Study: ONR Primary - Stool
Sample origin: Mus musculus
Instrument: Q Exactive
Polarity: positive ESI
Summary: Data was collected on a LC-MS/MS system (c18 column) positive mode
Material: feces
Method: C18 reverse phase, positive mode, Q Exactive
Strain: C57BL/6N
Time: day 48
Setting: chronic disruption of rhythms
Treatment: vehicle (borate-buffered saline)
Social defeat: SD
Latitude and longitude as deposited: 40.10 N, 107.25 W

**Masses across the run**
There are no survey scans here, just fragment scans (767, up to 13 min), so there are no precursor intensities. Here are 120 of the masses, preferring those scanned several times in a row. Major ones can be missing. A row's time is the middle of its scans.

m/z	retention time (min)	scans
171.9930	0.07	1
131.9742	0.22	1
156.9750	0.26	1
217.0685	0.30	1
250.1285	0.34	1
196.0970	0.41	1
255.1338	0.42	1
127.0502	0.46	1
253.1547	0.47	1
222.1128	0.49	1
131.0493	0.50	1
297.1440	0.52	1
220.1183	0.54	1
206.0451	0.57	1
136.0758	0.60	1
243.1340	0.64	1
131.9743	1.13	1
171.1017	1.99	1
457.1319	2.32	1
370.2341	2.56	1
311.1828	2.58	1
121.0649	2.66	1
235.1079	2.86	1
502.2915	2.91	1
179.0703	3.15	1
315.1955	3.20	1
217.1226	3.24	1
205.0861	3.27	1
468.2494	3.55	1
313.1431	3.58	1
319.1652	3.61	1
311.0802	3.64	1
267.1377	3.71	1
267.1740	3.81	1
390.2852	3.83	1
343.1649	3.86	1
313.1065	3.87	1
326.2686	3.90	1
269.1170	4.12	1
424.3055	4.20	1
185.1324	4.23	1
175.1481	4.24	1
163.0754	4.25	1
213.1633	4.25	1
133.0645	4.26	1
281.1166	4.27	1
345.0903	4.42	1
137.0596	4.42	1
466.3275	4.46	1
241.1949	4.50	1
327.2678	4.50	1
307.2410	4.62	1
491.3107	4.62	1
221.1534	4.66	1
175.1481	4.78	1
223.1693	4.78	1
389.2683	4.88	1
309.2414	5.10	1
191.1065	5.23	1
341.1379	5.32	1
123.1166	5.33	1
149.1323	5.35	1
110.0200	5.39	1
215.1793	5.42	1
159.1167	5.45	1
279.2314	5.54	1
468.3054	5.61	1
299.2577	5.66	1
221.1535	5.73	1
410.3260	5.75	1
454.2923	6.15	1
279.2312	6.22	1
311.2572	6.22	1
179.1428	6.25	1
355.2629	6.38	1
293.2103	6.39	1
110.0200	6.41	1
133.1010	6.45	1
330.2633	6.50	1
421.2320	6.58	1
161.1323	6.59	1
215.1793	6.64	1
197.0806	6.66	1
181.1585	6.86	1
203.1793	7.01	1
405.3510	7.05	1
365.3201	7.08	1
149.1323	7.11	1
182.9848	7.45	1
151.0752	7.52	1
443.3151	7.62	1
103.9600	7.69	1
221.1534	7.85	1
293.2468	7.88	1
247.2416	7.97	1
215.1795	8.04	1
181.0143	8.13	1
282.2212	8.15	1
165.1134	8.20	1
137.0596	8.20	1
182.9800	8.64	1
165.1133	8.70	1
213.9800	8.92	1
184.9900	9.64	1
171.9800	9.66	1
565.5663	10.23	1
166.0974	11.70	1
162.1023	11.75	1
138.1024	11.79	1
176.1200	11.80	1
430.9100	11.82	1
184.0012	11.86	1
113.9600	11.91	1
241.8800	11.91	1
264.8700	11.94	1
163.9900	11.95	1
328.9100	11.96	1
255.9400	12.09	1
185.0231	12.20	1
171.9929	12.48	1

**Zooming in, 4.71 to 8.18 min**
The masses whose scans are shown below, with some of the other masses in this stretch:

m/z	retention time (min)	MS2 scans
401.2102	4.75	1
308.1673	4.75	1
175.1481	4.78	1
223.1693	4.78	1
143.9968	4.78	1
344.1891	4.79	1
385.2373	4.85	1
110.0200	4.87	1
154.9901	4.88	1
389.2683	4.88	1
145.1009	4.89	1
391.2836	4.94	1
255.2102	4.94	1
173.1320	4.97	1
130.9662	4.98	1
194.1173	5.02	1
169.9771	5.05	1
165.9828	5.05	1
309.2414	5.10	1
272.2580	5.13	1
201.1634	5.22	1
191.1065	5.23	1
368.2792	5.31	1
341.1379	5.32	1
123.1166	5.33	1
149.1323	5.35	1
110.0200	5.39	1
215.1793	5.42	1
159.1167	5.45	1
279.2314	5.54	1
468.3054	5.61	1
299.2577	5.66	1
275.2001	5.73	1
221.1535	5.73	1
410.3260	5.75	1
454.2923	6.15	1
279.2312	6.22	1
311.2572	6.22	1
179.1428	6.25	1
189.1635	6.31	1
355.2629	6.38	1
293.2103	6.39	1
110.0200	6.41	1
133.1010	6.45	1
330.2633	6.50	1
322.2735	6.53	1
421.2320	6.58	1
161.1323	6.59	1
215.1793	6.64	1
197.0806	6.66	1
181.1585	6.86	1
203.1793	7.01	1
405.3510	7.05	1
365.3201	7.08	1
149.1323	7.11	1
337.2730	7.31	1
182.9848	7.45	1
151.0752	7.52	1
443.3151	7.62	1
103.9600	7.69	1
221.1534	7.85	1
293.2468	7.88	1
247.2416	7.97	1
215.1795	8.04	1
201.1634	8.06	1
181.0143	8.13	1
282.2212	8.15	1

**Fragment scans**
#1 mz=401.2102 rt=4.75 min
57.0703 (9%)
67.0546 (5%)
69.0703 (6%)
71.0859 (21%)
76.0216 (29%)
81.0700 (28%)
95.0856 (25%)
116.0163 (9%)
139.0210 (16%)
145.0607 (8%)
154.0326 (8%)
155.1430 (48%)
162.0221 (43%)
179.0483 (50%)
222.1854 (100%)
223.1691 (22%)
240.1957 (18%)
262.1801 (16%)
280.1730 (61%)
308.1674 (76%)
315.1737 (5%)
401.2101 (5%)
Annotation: C19H33N2O5S+; most likely C19H32N2O5S as [M+H]+. No structure assigned.
Assigned peaks: 57.0703 = C4H9+; 67.0546 = C5H7+; 69.0703 = C5H9+; 71.0859 = C5H11+; 76.0216 = C2H6NS+; 81.0700 = C6H9+; 95.0856 = C7H11+; 116.0163 = C4H6NOS+; 139.0210 = C7H7OS+; 145.0607 = C5H9N2O3+; 154.0326 = C7H8NOS+; 155.1430 = C10H19O+; 162.0221 = C5H8NO3S+; 222.1854 = C14H24NO+ (loss of C5H9NO4S); 223.1691 = C14H23O2+ (loss of C5H10N2O3S); 240.1957 = C14H26NO2+ (loss of C5H7NO3S); 262.1801 = C16H24NO2+ (loss of C3H9NO3S); 280.1730 = C16H26NOS+ (loss of C3H7NO4); 308.1674 = C17H26NO2S+ (loss of C2H7NO3); 315.1737 = C15H27N2O3S+ (loss of C4H6O2); 401.2101 = C19H33N2O5S+ (precursor)

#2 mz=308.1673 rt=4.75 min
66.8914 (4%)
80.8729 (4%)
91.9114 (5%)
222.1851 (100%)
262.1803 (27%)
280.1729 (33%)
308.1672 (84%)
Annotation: Best ion formula, uncertain: C17H26NO2S+. This ion alone may not settle the call.
Assigned peaks: 222.1851 = C14H24NO+ (loss of C3H2OS); 262.1803 = C16H24NO2+ (loss of CH2S); 280.1729 = C16H26NOS+ (loss of CO); 308.1672 = C17H26NO2S+ (precursor)

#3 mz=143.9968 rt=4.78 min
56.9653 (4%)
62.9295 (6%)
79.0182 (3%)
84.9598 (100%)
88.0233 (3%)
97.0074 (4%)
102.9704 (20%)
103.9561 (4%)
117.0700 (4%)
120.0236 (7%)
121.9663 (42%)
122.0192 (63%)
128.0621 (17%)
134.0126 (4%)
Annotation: Likely inorganic or metal-containing ion. This scan alone may not settle the call.

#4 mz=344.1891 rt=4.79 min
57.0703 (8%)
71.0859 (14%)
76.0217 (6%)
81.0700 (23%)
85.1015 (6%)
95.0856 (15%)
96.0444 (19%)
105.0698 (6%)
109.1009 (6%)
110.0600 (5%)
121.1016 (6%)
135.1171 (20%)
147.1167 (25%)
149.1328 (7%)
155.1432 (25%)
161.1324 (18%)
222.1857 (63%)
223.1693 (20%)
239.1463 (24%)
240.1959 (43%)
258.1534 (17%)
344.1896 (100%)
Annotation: C17H30NO4S+; most likely C17H29NO4S as [M+H]+. No structure assigned.
Assigned peaks: 57.0703 = C4H9+; 71.0859 = C5H11+; 76.0217 = C2H6NS+; 81.0700 = C6H9+; 85.1015 = C6H13+; 95.0856 = C7H11+; 96.0444 = C5H6NO+; 105.0698 = C8H9+; 109.1009 = C8H13+; 110.0600 = C6H8NO+; 121.1016 = C9H13+; 135.1171 = C10H15+; 147.1167 = C11H15+ (loss of C6H15NO4S); 149.1328 = C11H17+ (loss of C6H13NO4S); 155.1432 = C10H19O+ (loss of C7H11NO3S); 161.1324 = C12H17+ (loss of C5H13NO4S); 222.1857 = C14H24NO+ (loss of C3H6O3S); 223.1693 = C14H23O2+ (loss of C3H7NO2S); 239.1463 = C14H23OS+ (loss of C3H7NO3); 240.1959 = C14H26NO2+ (loss of C3H4O2S); 258.1534 = C13H24NO2S+ (loss of C4H6O2); 344.1896 = C17H30NO4S+ (precursor)

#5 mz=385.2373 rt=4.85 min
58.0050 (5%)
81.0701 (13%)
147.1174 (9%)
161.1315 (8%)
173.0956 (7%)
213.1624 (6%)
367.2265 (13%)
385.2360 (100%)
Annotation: Best ion formula, uncertain: C24H33O4+.
Assigned peaks: 81.0701 = C6H9+; 147.1174 = C11H15+; 173.0956 = C12H13O+; 367.2265 = C24H31O3+ (loss of H2O); 385.2360 = C24H33O4+ (precursor)

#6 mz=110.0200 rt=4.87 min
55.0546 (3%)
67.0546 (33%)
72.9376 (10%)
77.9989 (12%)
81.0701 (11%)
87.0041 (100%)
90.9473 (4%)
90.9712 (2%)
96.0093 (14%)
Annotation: Likely inorganic or metal-containing ion. This scan alone may not settle the call.

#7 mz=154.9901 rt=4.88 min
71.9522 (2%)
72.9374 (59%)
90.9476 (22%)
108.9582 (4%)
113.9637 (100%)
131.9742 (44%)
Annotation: Likely inorganic or metal-containing ion.

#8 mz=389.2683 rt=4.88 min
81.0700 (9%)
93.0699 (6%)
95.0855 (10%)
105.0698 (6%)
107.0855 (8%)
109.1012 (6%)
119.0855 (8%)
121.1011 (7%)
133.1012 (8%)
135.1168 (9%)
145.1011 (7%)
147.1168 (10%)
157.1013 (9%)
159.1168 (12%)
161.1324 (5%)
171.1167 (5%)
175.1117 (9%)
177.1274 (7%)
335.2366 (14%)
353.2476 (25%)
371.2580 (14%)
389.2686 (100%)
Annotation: C24H37O4+; most likely C24H40O6 as [M+H-2H2O]+. No structure assigned.
Assigned peaks: 81.0700 = C6H9+; 93.0699 = C7H9+; 95.0855 = C7H11+; 105.0698 = C8H9+; 107.0855 = C8H11+; 109.1012 = C8H13+; 119.0855 = C9H11+; 121.1011 = C9H13+; 133.1012 = C10H13+; 135.1168 = C10H15+; 145.1011 = C11H13+; 147.1168 = C11H15+; 157.1013 = C12H13+; 159.1168 = C12H15+; 161.1324 = C12H17+; 171.1167 = C13H15+; 175.1117 = C12H15O+; 177.1274 = C12H17O+; 335.2366 = C24H31O+ (loss of 3 H2O); 353.2476 = C24H33O2+ (loss of 2 H2O); 371.2580 = C24H35O3+ (loss of H2O); 389.2686 = C24H37O4+ (precursor)
Candidates, with the chance of each: 3beta,7alpha,12alpha-Trihydroxychol-5-en-24-oic Acid, CC(CCC(=O)O)C1CCC2C3C(O)C=C4CC(O)CCC4(C)C3CC(O)C12C as [M+H-H2O]+: 0.11; CC(CCC(=O)O)C1CCC2C3C(O)C(O)C4CC(O)CCC4(C)C3CC(O)C12C as [M+H-2H2O]+: 0.05; CC(CCC(=O)O)C1CCC2C3C(=O)C(O)C4CC(O)CCC4(C)C3CCC12C as [M+H-H2O]+: 0.04; not listed: 0.80

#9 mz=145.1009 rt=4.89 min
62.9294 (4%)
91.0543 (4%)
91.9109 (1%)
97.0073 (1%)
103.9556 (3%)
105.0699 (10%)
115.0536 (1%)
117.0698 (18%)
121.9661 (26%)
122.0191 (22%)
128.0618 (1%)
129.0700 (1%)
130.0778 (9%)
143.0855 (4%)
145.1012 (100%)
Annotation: Composition C11H13+; not identified further. This scan alone may not settle the call.

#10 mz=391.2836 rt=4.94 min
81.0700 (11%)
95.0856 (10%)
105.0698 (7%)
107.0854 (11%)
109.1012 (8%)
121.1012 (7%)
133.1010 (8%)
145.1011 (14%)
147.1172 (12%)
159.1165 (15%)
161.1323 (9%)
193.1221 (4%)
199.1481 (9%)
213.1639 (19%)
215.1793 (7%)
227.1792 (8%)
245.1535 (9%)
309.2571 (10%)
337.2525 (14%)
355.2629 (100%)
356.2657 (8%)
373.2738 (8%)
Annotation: C24H40O5, seen as [M+H-H2O]+. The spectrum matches cholic acid, CC(CCC(=O)O)C1CCC2C3C(O)CC4CC(O)CCC4(C)C3CC(O)C12C (MSI level 2). Ambiguous: 1,3,12-Trihydroxycholan-24-oic acid (CC(CCC(=O)O)C1CCC2C3CCC4CC(O)CC(O)C4(C)C3CC(O)C12C) fits too.
Assigned peaks: 81.0700 = C6H9+; 95.0856 = C7H11+; 105.0698 = C8H9+; 107.0854 = C8H11+; 109.1012 = C8H13+; 121.1012 = C9H13+; 133.1010 = C10H13+; 145.1011 = C11H13+; 147.1172 = C11H15+; 159.1165 = C12H15+; 161.1323 = C12H17+; 193.1221 = C12H17O2+ (loss of C12H22O2); 199.1481 = C15H19+ (loss of C9H20O4); 213.1639 = C16H21+ (loss of C8H18O4); 215.1793 = C16H23+ (loss of C8H16O4); 227.1792 = C17H23+ (loss of C7H16O4); 245.1535 = C16H21O2+ (loss of C8H18O2); 309.2571 = C23H33+; 337.2525 = C24H33O+ (loss of 3 H2O); 355.2629 = C24H35O2+ (loss of 2 H2O); 373.2738 = C24H37O3+ (loss of H2O)

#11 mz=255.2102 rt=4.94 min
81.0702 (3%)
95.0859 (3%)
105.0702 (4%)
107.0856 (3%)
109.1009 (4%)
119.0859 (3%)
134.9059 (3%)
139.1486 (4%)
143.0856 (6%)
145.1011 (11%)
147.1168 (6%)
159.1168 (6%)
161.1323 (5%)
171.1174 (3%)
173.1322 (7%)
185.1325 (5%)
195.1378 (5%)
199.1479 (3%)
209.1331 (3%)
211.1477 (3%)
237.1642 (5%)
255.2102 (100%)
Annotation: Tentatively Androsterone, CC12CCC3C(CCC4CC(O)CCC43C)C1CCC2=O or a related isomer (C19H30O2, [M+H-2H2O]+). Likely class: Steroids and steroid derivatives.
Assigned peaks: 81.0702 = C6H9+ (loss of C13H18); 95.0859 = C7H11+ (loss of C12H16); 105.0702 = C8H9+ (loss of C11H18); 107.0856 = C8H11+ (loss of C11H16); 109.1009 = C8H13+ (loss of C11H14); 119.0859 = C9H11+ (loss of C10H16); 139.1486 = C10H19+ (loss of C9H8); 143.0856 = C11H11+ (loss of C8H16); 145.1011 = C11H13+ (loss of C8H14); 147.1168 = C11H15+ (loss of C8H12); 159.1168 = C12H15+ (loss of C7H12); 161.1323 = C12H17+ (loss of C7H10); 171.1174 = C13H15+ (loss of C6H12); 173.1322 = C13H17+ (loss of C6H10); 185.1325 = C14H17+ (loss of C5H10); 199.1479 = C15H19+ (loss of C4H8); 211.1477 = C16H19+ (loss of C3H8); 255.2102 = C19H27+ (precursor)
Candidates for C19H30O2 [M+H-2H2O]+, with the chance of each: Androsterone, CC12CCC3C(CCC4CC(O)CCC43C)C1CCC2=O: 0.37; 3-Hydroxyandrostan-16-one, CC12CCC3C(CCC4CC(O)CCC43C)C1CC(=O)C2: 0.03; CC12CCCC1C1CCC3CC(O)CCC3(C)C1CC2=O: 0.03; not listed: 0.57

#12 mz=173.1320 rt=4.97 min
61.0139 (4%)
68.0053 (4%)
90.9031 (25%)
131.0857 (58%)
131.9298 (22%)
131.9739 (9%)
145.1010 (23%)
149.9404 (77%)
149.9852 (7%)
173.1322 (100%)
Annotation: Composition C13H17+; not identified further. This scan alone may not settle the call.

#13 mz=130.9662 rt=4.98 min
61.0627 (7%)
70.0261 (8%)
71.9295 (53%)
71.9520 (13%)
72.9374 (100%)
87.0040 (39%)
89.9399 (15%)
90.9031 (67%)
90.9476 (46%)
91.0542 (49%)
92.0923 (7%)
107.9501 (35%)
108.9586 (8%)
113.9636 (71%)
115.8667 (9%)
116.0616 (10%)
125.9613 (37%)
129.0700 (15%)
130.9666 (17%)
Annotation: Likely inorganic or metal-containing ion.

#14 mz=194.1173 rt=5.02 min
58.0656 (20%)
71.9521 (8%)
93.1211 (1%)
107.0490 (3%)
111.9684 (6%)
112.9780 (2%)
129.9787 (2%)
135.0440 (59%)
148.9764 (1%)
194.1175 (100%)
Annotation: [M]+ of C11H16NO2; best candidate, uncertain: (4-carboxyphenyl)methyl-trimethylazanium, C[N+](C)(C)Cc1ccc(C(=O)O)cc1.
Assigned peaks: 58.0656 = C3H8N+ (loss of C8H8O2); 107.0490 = C7H7O+ (loss of C4H9NO); 135.0440 = C8H7O2+ (loss of C3H9N); 194.1175 = C11H16NO2+ (precursor)
Candidates for C11H16NO2 [M]+, with the chance of each: (4-carboxyphenyl)methyl-trimethylazanium, C[N+](C)(C)Cc1ccc(C(=O)O)cc1: 0.58; (3-carboxyphenyl)methyl-trimethylazanium, C[N+](C)(C)Cc1cccc(C(=O)O)c1: 0.06; not listed: 0.36

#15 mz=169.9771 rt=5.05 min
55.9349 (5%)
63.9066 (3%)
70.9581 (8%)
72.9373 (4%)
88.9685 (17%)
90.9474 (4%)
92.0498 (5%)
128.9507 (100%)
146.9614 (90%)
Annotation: Likely inorganic or metal-containing ion.

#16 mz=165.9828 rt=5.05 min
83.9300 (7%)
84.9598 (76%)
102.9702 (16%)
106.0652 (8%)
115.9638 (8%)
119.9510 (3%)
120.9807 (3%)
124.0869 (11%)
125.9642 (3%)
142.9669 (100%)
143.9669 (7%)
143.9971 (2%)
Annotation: Likely inorganic or metal-containing ion.

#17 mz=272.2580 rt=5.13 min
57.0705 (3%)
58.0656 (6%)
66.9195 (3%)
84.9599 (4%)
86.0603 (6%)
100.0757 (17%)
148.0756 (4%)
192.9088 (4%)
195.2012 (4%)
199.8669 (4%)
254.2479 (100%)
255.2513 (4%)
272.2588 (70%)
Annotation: C16H34NO2+; most likely C16H33NO2 as [M+H]+. No structure assigned.
Assigned peaks: 58.0656 = C3H8N+; 86.0603 = C4H8NO+ (loss of C12H26O); 100.0757 = C5H10NO+ (loss of C11H24O); 254.2479 = C16H32NO+ (loss of H2O); 272.2588 = C16H34NO2+ (precursor)
Candidates for C16H33NO2 [M+H]+, with the chance of each: CCCCCCCCCCCCN1CCOC(O)C1 (in silico): 0.11; not listed: 0.89

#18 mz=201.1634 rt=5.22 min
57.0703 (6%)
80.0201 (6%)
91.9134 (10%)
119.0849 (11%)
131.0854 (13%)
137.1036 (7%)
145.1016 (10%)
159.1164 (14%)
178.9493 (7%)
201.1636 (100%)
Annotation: Composition C15H21+; not identified further.
Assigned peaks: 57.0703 = C4H9+ (loss of C11H12); 119.0849 = C9H11+ (loss of C6H10); 131.0854 = C10H11+ (loss of C5H10); 145.1016 = C11H13+ (loss of C4H8); 159.1164 = C12H15+ (loss of C3H6); 201.1636 = C15H21+ (precursor)

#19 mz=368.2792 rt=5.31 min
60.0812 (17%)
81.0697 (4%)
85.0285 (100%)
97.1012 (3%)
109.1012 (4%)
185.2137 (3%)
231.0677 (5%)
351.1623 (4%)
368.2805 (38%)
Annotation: Composition C21H38NO4+; not identified further. Likely class: Fatty Acyls.
Assigned peaks: 60.0812 = C3H10N+; 81.0697 = C6H9+; 85.0285 = C4H5O2+; 109.1012 = C8H13+; 368.2805 = C21H38NO4+ (precursor)

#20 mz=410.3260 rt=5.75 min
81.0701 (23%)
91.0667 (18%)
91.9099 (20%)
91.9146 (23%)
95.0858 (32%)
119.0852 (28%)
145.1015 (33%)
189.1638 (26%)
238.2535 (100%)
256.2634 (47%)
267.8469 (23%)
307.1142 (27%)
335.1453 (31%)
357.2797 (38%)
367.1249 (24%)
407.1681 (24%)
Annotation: Composition C24H44NO4+; not identified further. Likely class: Steroids and steroid derivatives.
Assigned peaks: 81.0701 = C6H9+; 95.0858 = C7H11+; 119.0852 = C9H11+; 145.1015 = C11H13+; 189.1638 = C14H21+; 238.2535 = C16H32N+ (loss of C8H12O4); 256.2634 = C16H34NO+ (loss of C8H10O3); 357.2797 = C24H37O2+ (loss of 2 H2O + NH3)

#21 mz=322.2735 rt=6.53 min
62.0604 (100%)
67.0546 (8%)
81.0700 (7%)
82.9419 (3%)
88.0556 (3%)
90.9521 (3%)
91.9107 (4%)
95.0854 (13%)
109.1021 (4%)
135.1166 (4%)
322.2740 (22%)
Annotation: C20H36NO2+; most likely C20H35NO2 as [M+H]+. No structure assigned. Likely class: Organonitrogen compounds.
Assigned peaks: 62.0604 = C2H8NO+; 67.0546 = C5H7+; 81.0700 = C6H9+; 95.0854 = C7H11+; 135.1166 = C10H15+ (loss of C10H21NO2); 322.2740 = C20H36NO2+ (precursor)

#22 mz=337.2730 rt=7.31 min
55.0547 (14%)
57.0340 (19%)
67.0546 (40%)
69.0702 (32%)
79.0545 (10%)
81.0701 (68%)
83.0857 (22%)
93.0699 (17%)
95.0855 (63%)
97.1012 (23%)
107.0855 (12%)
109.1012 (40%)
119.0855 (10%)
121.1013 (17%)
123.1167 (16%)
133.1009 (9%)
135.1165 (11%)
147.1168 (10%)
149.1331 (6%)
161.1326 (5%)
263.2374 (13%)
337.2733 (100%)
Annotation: [M+H-H2O]+ of MG 18:2, C21H38O4.
Assigned peaks: 55.0547 = C4H7+; 57.0340 = C3H5O+; 67.0546 = C5H7+; 69.0702 = C5H9+; 79.0545 = C6H7+; 81.0701 = C6H9+; 83.0857 = C6H11+; 93.0699 = C7H9+; 95.0855 = C7H11+; 97.1012 = C7H13+; 107.0855 = C8H11+; 109.1012 = C8H13+; 119.0855 = C9H11+; 121.1013 = C9H13+; 123.1167 = C9H15+; 133.1009 = C10H13+; 135.1165 = C10H15+; 147.1168 = C11H15+ (loss of C10H22O3); 149.1331 = C11H17+ (loss of C10H20O3); 161.1326 = C12H17+ (loss of C9H20O3); 263.2374 = C18H31O+ (loss of C3H6O2); 337.2733 = C21H37O3+ (precursor)

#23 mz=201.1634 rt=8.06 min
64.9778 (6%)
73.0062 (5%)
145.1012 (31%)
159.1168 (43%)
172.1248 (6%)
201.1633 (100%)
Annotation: Composition C15H21+; not identified further.
Assigned peaks: 145.1012 = C11H13+ (loss of C4H8); 159.1168 = C12H15+ (loss of C3H6); 172.1248 = C13H16+•; 201.1633 = C15H21+ (precursor)

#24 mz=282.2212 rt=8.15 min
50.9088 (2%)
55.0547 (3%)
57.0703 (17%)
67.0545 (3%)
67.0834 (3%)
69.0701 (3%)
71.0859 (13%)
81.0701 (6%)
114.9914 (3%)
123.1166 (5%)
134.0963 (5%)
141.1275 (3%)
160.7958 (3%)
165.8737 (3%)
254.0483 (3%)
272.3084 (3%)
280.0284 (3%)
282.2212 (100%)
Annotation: Composition C20H28N+; not identified further.
Assigned peaks: 55.0547 = C4H7+; 57.0703 = C4H9+; 67.0545 = C5H7+; 69.0701 = C5H9+; 71.0859 = C5H11+; 81.0701 = C6H9+; 123.1166 = C9H15+ (loss of C11H13N); 134.0963 = C9H12N+ (loss of C11H16); 282.2212 = C20H28N+ (precursor)

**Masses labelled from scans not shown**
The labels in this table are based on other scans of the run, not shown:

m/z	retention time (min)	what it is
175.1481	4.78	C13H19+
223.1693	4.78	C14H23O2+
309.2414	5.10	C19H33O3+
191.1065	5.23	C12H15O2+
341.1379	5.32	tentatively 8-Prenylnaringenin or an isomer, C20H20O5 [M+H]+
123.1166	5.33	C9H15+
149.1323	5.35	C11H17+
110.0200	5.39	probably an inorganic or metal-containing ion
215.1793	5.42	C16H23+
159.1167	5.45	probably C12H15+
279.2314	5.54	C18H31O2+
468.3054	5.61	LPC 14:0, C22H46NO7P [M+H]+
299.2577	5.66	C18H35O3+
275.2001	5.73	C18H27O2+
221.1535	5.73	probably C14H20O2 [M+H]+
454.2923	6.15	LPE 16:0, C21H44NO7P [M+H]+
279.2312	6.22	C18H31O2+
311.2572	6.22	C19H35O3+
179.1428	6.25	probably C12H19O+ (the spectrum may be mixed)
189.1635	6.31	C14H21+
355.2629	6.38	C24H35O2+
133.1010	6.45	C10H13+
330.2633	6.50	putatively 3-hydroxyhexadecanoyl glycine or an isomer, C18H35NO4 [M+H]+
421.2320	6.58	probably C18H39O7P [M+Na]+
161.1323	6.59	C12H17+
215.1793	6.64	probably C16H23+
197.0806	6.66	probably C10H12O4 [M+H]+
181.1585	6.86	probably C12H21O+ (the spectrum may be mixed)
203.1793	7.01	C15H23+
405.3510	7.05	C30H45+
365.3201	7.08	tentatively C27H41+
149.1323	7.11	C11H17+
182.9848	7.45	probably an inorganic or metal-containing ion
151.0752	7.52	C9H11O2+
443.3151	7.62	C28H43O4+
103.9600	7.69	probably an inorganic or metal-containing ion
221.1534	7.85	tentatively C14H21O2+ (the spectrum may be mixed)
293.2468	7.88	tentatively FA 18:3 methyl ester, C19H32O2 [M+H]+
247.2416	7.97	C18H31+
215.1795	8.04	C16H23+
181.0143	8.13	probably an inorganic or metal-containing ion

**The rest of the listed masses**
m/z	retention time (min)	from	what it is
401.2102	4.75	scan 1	probably C19H32N2O5S [M+H]+
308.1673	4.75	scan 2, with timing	probably [M+H-2H2O]+ of the molecule that gives 344.1891 (C17H29NO4S)
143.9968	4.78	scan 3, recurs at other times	probably an inorganic or metal-containing ion (perhaps background, or a peak's tail)
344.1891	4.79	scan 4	probably C17H29NO4S [M+H]+
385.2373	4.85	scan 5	tentatively C24H33O4+
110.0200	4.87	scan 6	probably an inorganic or metal-containing ion
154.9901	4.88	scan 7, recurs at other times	probably an inorganic or metal-containing ion (perhaps background, or a peak's tail)
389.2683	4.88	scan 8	probably C24H40O6 [M+H-2H2O]+
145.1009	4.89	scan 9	probably C11H13+
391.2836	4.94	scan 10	putatively cholic acid or an isomer, C24H40O5 [M+H-H2O]+
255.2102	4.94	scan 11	tentatively Androsterone or an isomer, C19H30O2 [M+H-2H2O]+
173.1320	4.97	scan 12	probably C13H17+
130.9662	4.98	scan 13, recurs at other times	probably an inorganic or metal-containing ion (perhaps background, or a peak's tail)
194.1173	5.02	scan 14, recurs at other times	tentatively (4-carboxyphenyl)methyl-trimethylazanium, C11H16NO2 [M]+, usually a lab contaminant (perhaps background, or a peak's tail)
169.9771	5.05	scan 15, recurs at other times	probably an inorganic or metal-containing ion (perhaps background, or a peak's tail)
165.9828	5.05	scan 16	probably an inorganic or metal-containing ion
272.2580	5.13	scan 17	probably C16H33NO2 [M+H]+
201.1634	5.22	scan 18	C15H21+
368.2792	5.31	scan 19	C21H38NO4+
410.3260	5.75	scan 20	C24H44NO4+
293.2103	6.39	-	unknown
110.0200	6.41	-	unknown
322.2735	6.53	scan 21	probably C20H35NO2 [M+H]+
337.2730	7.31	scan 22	MG 18:2, C21H38O4 [M+H-H2O]+
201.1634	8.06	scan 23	C15H21+
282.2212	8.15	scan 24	C20H28N+

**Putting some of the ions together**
- At 4.79 min, 2 masses probably come from one molecule, C17H29NO4S: 344.1891 [M+H]+ and 308.1673 [M+H-2H2O]+.